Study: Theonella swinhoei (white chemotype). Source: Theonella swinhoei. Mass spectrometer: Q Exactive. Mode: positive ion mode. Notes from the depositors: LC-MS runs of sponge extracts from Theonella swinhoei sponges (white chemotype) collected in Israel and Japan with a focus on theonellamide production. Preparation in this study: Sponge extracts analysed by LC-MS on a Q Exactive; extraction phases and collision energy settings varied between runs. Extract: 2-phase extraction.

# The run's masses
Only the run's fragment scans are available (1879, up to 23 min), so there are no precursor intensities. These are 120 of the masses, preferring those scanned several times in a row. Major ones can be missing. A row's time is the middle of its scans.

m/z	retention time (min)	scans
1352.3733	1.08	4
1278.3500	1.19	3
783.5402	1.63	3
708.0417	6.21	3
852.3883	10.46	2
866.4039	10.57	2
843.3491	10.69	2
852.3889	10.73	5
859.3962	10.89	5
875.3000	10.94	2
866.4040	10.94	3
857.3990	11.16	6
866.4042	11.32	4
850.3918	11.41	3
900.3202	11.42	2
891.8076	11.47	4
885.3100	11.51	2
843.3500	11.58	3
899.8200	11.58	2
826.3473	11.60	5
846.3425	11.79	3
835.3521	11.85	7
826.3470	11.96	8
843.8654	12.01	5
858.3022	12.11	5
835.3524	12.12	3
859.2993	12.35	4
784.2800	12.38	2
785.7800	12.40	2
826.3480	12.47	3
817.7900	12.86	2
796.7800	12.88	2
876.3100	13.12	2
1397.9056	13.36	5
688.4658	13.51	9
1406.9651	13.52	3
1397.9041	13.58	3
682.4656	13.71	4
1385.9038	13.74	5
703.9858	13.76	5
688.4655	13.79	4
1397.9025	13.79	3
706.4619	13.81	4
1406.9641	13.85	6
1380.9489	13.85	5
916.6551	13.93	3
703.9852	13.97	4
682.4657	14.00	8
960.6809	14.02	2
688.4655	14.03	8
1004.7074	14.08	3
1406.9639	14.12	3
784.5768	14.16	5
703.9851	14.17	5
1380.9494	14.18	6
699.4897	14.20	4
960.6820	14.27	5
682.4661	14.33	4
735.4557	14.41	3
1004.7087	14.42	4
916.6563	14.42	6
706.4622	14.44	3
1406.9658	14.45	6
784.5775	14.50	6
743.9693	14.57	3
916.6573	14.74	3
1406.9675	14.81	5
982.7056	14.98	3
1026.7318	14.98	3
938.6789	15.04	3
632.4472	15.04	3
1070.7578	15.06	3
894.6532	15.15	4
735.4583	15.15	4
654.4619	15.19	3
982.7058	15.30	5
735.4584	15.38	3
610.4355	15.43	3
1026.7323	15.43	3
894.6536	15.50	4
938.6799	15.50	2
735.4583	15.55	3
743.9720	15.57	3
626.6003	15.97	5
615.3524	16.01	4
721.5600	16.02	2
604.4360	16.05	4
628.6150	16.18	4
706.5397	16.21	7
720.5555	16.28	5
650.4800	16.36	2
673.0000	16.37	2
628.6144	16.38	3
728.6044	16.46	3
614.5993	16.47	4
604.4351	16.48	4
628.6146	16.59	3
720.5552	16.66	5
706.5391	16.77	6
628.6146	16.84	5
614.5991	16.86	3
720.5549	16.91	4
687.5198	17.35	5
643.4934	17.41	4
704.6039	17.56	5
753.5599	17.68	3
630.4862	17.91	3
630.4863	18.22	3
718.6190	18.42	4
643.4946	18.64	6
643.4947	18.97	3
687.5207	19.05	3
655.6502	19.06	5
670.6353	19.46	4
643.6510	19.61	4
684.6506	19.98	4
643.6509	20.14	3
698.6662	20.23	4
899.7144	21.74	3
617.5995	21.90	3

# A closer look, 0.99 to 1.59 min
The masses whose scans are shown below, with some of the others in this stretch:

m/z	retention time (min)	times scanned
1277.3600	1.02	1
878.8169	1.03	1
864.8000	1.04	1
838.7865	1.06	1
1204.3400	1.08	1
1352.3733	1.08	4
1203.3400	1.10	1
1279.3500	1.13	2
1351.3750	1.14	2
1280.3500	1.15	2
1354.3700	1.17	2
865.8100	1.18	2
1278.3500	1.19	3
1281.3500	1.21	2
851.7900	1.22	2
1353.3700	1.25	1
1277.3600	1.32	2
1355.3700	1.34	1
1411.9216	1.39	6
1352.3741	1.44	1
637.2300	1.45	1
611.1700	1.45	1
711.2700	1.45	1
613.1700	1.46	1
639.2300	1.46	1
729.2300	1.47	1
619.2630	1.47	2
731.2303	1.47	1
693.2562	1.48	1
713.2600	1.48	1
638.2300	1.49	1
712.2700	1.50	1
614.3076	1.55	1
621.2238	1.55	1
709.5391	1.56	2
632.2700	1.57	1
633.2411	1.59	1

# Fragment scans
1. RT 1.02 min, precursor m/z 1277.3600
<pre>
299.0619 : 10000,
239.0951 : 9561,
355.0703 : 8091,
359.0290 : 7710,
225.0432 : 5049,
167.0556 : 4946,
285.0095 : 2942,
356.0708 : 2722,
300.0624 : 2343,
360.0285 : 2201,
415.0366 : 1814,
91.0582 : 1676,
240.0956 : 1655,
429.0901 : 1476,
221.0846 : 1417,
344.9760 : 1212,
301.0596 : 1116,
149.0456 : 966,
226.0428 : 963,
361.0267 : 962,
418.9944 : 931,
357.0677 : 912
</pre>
Reads as siloxane background ion.

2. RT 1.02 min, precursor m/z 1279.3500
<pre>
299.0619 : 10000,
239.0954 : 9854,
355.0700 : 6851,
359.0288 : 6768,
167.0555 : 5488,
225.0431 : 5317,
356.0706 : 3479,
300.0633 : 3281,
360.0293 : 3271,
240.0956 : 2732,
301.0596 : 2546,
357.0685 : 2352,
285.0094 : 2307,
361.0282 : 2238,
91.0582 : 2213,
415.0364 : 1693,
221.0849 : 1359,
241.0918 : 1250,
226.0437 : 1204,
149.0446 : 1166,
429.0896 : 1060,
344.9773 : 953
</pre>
Reads as siloxane background ion.

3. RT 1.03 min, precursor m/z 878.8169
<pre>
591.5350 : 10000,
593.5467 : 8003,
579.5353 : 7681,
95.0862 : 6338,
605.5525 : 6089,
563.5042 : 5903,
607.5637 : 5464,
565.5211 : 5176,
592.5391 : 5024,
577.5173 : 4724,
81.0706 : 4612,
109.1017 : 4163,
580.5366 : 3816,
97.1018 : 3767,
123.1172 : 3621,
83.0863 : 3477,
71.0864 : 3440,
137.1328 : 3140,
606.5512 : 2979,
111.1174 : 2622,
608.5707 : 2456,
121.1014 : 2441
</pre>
Lipid: TG 52:1 (C55H104O6, [M+NH4]+). Only the total of carbons and double bonds is known.
Peak assignments: 71.0864 = C5H11+ | 81.0706 = C6H9+ | 83.0863 = C6H11+ | 95.0862 = C7H11+ | 97.1018 = C7H13+ | 109.1017 = C8H13+ | 111.1174 = C8H15+ | 121.1014 = C9H13+ | 123.1172 = C9H15+ | 137.1328 = C10H17+ | 563.5042 = C36H67O4+ | 565.5211 = C36H69O4+ | 579.5353 = C37H71O4+ | 591.5350 = C38H71O4+ | 605.5525 = C39H73O4+

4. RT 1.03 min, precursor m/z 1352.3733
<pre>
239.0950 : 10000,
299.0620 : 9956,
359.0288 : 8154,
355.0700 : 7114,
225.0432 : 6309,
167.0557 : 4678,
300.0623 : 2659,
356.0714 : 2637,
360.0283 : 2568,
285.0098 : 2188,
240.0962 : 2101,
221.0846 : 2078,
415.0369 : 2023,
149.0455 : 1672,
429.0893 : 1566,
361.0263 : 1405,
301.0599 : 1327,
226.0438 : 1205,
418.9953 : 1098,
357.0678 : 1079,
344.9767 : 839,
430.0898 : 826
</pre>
Reads as siloxane background ion.

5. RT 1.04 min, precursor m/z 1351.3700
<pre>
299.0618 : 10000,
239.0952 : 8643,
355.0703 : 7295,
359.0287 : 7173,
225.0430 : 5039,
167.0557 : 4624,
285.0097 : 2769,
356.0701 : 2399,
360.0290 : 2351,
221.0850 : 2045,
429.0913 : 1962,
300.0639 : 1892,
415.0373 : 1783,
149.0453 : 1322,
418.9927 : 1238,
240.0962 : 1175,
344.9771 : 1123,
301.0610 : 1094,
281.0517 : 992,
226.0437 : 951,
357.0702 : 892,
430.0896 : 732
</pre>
Reads as siloxane background ion.

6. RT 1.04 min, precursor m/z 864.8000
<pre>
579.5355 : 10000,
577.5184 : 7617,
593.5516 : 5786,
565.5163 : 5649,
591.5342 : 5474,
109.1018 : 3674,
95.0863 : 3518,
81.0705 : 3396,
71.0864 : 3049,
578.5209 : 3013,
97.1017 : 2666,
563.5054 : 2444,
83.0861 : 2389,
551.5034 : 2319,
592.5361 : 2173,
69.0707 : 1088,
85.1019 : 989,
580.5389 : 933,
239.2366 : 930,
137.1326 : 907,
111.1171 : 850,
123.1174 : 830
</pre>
triacylglycerol; TG 51:1; C54H102O6; [M+NH4]+. Only the total of carbons and double bonds is known.
Peak assignments: 69.0707 = C5H9+ | 71.0864 = C5H11+ | 81.0705 = C6H9+ | 83.0861 = C6H11+ | 85.1019 = C6H13+ | 95.0863 = C7H11+ | 97.1017 = C7H13+ | 109.1018 = C8H13+ | 111.1171 = C8H15+ | 123.1174 = C9H15+ | 137.1326 = C10H17+ | 551.5034 = C35H67O4+ | 563.5054 = C36H67O4+ | 579.5355 = C37H71O4+ | 593.5516 = C38H73O4+

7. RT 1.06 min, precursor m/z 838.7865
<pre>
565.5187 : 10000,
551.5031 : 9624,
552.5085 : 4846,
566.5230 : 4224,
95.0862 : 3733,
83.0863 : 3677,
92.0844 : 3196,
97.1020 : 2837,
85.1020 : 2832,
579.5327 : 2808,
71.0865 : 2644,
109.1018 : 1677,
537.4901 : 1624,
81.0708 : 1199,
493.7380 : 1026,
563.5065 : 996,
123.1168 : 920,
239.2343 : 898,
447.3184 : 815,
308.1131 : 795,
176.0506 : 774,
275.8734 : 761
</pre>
Level 3: TG 49:0 | C52H100O6 | [M+NH4]+. Sum composition; the individual chains are not resolved.
Peak assignments: 71.0865 = C5H11+ | 81.0708 = C6H9+ | 83.0863 = C6H11+ | 85.1020 = C6H13+ | 95.0862 = C7H11+ | 97.1020 = C7H13+ | 109.1018 = C8H13+ | 123.1168 = C9H15+ | 537.4901 = C34H65O4+ | 551.5031 = C35H67O4+

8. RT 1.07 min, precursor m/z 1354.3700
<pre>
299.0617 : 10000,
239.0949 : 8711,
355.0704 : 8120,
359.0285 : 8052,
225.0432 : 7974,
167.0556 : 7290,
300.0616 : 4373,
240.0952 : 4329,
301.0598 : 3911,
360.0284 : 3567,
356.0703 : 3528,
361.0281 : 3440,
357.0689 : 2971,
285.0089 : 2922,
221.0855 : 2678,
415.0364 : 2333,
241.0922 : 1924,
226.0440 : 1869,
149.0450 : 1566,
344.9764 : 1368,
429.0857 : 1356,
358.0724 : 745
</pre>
Reads as siloxane background ion.

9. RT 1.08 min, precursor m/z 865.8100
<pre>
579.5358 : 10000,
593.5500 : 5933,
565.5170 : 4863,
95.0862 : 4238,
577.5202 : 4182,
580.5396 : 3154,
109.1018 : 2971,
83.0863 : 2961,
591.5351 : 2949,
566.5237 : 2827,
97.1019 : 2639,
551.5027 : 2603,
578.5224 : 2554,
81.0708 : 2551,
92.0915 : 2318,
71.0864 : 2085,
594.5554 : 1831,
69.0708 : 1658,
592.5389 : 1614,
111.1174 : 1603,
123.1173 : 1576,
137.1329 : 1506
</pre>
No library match. Formula: undetermined. Small ions: 137.1329 C10H17+, 123.1173 C9H15+, 111.1174 C8H15+, 109.1018 C8H13+, 97.1019 C7H13+, 95.0862 C7H11+, 83.0863 C6H11+, 81.0708 C6H9+, 71.0864 C5H11+, 69.0708 C5H9+.

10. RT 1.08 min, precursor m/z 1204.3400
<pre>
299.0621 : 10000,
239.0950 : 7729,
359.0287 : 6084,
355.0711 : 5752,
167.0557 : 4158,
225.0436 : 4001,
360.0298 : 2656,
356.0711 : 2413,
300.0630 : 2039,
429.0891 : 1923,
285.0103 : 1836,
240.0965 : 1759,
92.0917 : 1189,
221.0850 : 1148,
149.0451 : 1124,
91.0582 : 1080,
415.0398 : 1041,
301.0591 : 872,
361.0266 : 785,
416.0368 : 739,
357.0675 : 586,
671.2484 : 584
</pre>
Reads as siloxane background ion.

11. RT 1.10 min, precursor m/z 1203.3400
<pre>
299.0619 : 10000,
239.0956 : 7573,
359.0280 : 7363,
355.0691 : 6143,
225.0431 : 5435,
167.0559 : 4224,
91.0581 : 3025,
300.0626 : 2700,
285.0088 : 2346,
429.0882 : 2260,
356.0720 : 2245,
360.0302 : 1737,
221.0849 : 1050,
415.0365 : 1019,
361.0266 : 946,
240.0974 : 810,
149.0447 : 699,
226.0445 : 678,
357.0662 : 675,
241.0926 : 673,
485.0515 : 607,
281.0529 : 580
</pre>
Reads as siloxane background ion.

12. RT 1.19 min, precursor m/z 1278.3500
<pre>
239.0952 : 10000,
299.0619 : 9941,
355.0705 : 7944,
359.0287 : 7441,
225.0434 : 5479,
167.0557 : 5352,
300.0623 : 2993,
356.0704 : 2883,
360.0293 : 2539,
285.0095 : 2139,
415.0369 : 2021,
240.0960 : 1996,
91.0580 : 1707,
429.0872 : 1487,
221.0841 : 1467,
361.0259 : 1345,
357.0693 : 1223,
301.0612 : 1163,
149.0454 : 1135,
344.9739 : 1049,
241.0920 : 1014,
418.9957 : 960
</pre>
Reads as siloxane background ion.

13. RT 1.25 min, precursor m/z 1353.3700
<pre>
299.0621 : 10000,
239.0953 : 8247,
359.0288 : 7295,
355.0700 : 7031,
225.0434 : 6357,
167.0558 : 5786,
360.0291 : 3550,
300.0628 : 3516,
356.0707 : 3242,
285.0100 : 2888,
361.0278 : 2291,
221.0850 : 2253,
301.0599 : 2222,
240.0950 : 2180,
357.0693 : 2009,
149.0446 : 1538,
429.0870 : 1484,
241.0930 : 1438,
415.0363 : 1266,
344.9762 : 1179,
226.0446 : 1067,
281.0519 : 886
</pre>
Reads as siloxane background ion.

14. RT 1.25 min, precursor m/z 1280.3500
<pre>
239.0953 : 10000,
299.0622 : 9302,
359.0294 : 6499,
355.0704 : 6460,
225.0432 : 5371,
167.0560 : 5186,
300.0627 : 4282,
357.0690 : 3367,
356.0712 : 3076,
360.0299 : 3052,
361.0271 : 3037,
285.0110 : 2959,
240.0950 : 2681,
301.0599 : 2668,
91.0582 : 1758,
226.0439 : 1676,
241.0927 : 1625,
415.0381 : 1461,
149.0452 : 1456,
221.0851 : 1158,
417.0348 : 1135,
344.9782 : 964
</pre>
Reads as siloxane background ion.

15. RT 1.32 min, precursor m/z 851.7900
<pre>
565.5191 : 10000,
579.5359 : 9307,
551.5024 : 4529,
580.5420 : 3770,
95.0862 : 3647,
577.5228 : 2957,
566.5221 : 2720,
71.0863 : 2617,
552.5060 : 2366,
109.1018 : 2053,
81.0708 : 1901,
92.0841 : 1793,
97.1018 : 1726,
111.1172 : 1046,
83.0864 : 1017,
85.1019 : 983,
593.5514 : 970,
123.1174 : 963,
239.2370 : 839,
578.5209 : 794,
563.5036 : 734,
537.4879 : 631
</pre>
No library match. Formula: undetermined. Small ions: 123.1174 C9H15+, 111.1172 C8H15+, 109.1018 C8H13+, 97.1018 C7H13+, 95.0862 C7H11+, 85.1019 C6H13+, 83.0864 C6H11+, 81.0708 C6H9+, 71.0863 C5H11+.

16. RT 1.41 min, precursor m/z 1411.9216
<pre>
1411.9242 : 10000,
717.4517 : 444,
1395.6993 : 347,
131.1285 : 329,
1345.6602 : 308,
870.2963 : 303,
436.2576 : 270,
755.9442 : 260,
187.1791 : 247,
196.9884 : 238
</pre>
Tentative composition C78H132NaO20+. A better scan would help confirm this.

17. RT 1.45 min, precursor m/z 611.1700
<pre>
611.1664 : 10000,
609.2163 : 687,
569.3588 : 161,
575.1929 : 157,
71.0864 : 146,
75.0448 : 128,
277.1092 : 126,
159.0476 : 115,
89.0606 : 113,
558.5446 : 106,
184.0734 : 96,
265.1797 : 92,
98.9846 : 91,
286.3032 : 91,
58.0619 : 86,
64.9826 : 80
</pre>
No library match. Formula: undetermined. Small ions: 89.0606 C4H9O2+, 75.0448 C3H7O2+, 71.0864 C5H11+. Commonly read as 89.0606 (polyethylene glycol unit), though other structures fit.

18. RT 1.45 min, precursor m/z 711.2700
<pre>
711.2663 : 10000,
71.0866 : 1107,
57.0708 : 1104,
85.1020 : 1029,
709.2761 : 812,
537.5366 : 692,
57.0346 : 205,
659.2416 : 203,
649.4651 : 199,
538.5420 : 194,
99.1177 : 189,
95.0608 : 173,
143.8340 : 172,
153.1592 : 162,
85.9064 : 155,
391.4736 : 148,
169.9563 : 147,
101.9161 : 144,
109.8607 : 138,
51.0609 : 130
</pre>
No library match. Formula: undetermined. Small ions: 99.1177 C7H15+, 95.0608 C5H7N2+, 85.1020 C6H13+, 57.0708 C4H9+.

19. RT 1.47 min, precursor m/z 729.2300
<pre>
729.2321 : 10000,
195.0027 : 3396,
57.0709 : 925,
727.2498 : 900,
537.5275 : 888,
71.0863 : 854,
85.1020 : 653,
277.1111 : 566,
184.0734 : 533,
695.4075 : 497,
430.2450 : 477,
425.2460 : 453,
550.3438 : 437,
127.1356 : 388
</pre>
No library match. Formula: undetermined. Small ions: 85.1020 C6H13+, 71.0863 C5H11+.

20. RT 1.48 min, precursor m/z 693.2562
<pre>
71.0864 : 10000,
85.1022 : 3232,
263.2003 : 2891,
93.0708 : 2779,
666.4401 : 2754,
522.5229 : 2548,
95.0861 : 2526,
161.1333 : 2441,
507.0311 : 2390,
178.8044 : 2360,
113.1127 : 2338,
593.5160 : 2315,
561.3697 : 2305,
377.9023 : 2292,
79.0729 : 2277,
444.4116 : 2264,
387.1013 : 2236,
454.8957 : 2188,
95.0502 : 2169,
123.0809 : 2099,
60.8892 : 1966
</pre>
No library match. Formula: undetermined. Small ions: 161.1333 C12H17+, 123.0809 C8H11O+, 95.0861 C7H11+, 95.0502 C6H7O+, 93.0708 C7H9+, 85.1022 C6H13+, 71.0864 C5H11+.

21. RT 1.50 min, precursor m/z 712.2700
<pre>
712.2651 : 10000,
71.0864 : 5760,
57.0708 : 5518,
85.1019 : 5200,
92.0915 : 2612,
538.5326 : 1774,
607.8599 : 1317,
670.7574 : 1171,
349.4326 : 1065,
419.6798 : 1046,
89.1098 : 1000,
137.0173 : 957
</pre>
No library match. Formula: undetermined. Small ions: 85.1019 C6H13+, 71.0864 C5H11+, 57.0708 C4H9+.

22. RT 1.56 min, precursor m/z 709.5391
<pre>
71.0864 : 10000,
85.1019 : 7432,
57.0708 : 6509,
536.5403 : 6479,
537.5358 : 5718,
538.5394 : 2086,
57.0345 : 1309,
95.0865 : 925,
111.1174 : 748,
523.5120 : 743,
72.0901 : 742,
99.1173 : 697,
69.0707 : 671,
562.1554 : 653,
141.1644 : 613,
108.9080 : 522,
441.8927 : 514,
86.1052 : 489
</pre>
Tentative composition C38H78O9P+.
Peak assignments: 57.0345 = C3H5O+ | 57.0708 = C4H9+ | 69.0707 = C5H9+ | 71.0864 = C5H11+ | 85.1019 = C6H13+ | 95.0865 = C7H11+ | 99.1173 = C7H15+ | 111.1174 = C8H15+ | 141.1644 = C10H21+ | 523.5120 = C34H67O3+

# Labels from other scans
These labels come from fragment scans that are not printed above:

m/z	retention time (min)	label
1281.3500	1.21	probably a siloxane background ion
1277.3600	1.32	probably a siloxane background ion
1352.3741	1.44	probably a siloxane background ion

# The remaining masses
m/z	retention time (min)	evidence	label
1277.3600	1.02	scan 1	probably a siloxane background ion
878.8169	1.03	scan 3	TG 52:1, C55H104O6 [M+NH4]+
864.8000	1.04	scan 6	TG 51:1, C54H102O6 [M+NH4]+
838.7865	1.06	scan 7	TG 49:0, C52H100O6 [M+NH4]+
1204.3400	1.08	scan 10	probably a siloxane background ion
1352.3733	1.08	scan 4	probably a siloxane background ion
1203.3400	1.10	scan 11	probably a siloxane background ion
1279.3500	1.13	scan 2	probably a siloxane background ion
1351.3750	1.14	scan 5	probably a siloxane background ion
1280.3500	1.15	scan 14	probably a siloxane background ion
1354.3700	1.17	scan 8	probably a siloxane background ion
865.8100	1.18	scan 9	unassigned
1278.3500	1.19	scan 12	probably a siloxane background ion
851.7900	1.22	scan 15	unassigned
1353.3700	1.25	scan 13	probably a siloxane background ion
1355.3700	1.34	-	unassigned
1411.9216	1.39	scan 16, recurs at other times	tentatively C78H132NaO20+ (perhaps background, or a peak's tail)
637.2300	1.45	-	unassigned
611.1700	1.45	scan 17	unassigned
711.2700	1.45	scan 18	unassigned
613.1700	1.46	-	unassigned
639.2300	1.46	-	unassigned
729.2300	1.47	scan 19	unassigned
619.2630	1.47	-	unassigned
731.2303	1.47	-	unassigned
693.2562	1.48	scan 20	unassigned
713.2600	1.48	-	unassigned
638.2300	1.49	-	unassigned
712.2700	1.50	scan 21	unassigned
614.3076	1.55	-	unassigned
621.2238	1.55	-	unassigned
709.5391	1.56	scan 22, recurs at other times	tentatively C38H78O9P+ (perhaps background, or a peak's tail)
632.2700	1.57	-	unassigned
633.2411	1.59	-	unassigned